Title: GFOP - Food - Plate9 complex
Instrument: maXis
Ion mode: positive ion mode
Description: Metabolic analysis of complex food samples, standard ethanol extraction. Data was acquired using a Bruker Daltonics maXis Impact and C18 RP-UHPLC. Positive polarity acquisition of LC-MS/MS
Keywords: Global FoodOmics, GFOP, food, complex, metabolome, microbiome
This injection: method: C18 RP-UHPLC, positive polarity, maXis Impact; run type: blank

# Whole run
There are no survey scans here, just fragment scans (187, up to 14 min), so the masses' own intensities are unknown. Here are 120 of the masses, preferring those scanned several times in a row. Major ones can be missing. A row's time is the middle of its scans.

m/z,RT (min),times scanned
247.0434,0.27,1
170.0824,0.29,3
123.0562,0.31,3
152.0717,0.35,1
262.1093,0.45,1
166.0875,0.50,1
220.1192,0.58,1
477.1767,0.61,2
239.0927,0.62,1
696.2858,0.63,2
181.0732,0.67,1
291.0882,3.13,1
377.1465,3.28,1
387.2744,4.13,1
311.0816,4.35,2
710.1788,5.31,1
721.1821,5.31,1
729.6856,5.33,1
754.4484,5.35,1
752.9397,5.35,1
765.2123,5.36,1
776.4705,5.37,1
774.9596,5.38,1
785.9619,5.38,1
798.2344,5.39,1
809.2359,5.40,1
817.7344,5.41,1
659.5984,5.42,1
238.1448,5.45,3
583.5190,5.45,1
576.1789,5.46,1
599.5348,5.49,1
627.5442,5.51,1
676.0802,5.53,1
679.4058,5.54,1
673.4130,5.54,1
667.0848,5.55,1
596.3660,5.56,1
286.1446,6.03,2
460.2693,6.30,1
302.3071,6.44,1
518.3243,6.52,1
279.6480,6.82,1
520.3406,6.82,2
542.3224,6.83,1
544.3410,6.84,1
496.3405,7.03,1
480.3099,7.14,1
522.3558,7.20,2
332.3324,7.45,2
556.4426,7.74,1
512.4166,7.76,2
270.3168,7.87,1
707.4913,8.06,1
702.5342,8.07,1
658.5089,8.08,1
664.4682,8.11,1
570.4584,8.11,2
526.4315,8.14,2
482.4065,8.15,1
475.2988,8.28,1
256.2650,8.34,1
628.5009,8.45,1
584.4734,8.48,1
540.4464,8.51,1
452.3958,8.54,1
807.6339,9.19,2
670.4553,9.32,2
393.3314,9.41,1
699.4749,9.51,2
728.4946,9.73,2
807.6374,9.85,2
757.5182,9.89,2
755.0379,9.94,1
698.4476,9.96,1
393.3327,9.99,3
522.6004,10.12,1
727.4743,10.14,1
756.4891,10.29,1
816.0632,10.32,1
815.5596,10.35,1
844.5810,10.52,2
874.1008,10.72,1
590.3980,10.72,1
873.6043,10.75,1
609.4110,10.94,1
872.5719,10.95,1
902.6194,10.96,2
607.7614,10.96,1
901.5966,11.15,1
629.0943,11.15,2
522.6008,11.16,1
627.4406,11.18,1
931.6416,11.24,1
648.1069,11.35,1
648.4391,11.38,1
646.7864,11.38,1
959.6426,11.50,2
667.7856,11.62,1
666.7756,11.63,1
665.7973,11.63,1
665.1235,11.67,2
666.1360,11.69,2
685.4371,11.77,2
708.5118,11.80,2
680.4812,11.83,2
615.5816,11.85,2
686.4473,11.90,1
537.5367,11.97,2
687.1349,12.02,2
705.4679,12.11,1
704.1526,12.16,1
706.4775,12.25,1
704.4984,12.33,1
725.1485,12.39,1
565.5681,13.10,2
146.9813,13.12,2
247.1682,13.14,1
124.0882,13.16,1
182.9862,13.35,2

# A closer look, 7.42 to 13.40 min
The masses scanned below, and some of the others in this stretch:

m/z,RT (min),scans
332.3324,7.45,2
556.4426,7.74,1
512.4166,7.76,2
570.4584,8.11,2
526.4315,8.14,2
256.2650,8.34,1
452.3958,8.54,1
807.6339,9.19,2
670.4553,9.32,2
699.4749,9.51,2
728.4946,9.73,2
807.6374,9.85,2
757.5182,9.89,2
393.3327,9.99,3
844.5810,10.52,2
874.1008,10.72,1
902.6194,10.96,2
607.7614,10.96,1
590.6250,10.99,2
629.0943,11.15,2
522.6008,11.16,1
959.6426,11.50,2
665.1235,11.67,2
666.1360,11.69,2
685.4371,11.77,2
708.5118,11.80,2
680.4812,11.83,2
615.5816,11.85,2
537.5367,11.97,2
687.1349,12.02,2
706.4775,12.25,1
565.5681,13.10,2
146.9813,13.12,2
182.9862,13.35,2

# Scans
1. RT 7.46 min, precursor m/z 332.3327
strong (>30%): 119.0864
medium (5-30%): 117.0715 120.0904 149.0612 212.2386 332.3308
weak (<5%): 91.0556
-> [M]+ of C23H42N; probably dodecyl-[(4-ethylphenyl)methyl]-dimethylazanium, CCCCCCCCCCCC[N+](C)(C)Cc1ccc(CC)cc1 or a near isomer. Estimated probability 0.72. Likely class: Benzene and substituted derivatives.
Peak formulas, by exact mass:
  91.0556 C7H7+
  117.0715 C9H9+
  119.0864 C9H11+
  212.2386 C14H30N+
  332.3308 precursor

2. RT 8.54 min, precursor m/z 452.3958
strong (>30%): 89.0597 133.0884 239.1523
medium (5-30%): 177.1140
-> Composition C24H54NO6+; not identified further.

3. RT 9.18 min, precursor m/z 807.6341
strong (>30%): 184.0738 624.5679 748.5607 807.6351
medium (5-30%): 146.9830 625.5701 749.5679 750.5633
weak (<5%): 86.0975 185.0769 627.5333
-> Ion formula probably C45H89N2NaO6P+. Estimated probability 0.65.
Peak formulas, by exact mass:
  86.0975 C5H12N+
  146.9830 C2H5NaO4P+
  807.6351 precursor

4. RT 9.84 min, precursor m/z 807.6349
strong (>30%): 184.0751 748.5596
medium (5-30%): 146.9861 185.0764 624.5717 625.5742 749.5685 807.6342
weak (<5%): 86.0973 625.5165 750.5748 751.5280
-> Ion formula probably C45H89N2NaO6P+. Estimated probability 0.65.
Peak formulas, by exact mass:
  86.0973 C5H12N+
  146.9861 C4H4O4P+
  807.6342 precursor

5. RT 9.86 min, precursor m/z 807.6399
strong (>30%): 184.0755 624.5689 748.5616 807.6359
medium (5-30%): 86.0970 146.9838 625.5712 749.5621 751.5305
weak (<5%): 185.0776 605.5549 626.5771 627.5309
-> Ion formula probably C45H89N2NaO6P+. Estimated probability 0.65.
Peak formulas, by exact mass:
  86.0970 C5H12N+
  146.9838 C2H5NaO4P+
  807.6359 precursor

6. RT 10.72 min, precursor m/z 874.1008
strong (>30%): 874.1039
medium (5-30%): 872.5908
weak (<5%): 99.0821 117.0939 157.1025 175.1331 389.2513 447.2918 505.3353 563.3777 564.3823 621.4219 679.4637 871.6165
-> Low-mass fragments fit 157.1025 C12H13+, 99.0821 C6H11O+.

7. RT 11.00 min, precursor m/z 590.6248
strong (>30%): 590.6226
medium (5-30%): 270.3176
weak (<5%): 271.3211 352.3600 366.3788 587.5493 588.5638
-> Tentative formulas, best first: C40H80NO+, score 0.20.

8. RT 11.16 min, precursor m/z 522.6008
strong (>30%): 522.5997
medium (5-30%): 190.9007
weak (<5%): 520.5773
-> Ion formula probably C36H76N+. This scan alone may not settle the call.

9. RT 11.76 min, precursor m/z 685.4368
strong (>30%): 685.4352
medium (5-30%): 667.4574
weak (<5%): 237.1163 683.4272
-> Composition C42H63NaO4P+; not identified further. Another ion of the same compound would help confirm this.

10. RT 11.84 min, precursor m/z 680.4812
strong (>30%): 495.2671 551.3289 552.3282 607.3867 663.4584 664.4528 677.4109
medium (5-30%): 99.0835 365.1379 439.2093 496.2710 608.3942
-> Ion formula probably C42H67NO4P+. Estimated probability 0.74. Likely class: Organic phosphoric acids and derivatives.
Peak formulas, by exact mass:
  495.2671 C30H40O4P+
  551.3289 C34H48O4P+
  552.3282 C33H47NO4P+
  608.3942 C37H55NO4P+ (loss of C5H12)
  663.4584 C42H64O4P+ (loss of NH3)
  664.4528 C41H63NO4P+ (loss of CH4)

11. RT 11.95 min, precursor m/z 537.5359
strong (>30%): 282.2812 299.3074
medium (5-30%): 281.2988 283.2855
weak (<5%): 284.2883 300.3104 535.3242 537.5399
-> [M+H]+ of C34H68N2O2; a weak lead is N-[2-(hexadecanoylamino)ethyl]hexadecanamide, CCCCCCCCCCCCCCCC(=O)NCCNC(=O)CCCCCCCCCCCCCCC or something close to it. Estimated probability 0.68. Likely class: Fatty Acyls.
Peak formulas, by exact mass:
  281.2988 C18H37N2+
  282.2812 C18H36NO+
  299.3074 C18H39N2O+
  537.5399 precursor

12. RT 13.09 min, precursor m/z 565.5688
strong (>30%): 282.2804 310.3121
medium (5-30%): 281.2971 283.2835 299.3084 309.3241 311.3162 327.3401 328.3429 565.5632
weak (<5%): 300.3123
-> [M+H]+ of C36H72N2O2; probably N-[2-(hexadecanoylamino)ethyl]octadecanamide, CCCCCCCCCCCCCCCCCC(=O)NCCNC(=O)CCCCCCCCCCCCCCC or a near isomer. Estimated probability 0.73.
Peak formulas, by exact mass:
  281.2971 C18H37N2+
  282.2804 C18H36NO+
  299.3084 C18H39N2O+
  310.3121 C20H40NO+
  327.3401 C20H43N2O+

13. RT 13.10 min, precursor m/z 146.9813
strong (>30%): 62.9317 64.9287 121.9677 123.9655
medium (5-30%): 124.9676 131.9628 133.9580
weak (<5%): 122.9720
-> Likely inorganic or metal-containing ion. Estimated probability 0.80.

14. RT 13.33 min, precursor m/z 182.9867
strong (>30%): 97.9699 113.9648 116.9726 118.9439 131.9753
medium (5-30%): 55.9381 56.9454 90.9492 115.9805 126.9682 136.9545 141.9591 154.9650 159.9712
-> Likely inorganic or metal-containing ion. Estimated probability 0.80.

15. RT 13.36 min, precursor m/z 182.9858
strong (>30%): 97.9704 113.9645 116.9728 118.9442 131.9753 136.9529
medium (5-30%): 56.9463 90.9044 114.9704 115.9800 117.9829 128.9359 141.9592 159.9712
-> Likely inorganic or metal-containing ion. Estimated probability 0.80.

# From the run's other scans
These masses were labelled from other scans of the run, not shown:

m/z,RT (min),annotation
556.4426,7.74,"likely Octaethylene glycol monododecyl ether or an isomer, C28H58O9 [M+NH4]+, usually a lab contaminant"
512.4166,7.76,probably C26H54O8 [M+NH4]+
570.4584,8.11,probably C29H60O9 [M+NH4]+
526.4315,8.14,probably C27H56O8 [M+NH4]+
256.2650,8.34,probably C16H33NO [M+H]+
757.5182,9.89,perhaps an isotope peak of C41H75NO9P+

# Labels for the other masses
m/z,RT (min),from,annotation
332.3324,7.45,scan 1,"likely dodecyl-[(4-ethylphenyl)methyl]-dimethylazanium or an isomer, C23H42N [M]+, usually a lab contaminant"
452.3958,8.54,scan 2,probably C24H54NO6+
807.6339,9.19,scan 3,tentatively C45H89N2NaO6P+
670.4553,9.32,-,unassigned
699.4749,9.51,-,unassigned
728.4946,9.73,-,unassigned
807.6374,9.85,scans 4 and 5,tentatively C45H89N2NaO6P+
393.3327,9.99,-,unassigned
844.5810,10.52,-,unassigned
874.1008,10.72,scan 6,unassigned
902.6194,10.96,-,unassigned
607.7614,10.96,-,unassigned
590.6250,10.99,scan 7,unassigned
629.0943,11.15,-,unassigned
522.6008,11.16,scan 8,tentatively C36H76N+
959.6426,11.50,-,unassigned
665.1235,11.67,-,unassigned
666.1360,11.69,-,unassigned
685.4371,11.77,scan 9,probably C42H63NaO4P+
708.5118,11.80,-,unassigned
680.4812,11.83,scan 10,tentatively C42H67NO4P+
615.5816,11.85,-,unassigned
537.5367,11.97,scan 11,"tentatively N-[2-(hexadecanoylamino)ethyl]hexadecanamide or an isomer, C34H68N2O2 [M+H]+, usually a lab contaminant"
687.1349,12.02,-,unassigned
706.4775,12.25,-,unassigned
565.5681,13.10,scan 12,"likely N-[2-(hexadecanoylamino)ethyl]octadecanamide or an isomer, C36H72N2O2 [M+H]+, usually a lab contaminant"
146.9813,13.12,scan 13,probably an inorganic or metal-containing ion
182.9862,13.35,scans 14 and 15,probably an inorganic or metal-containing ion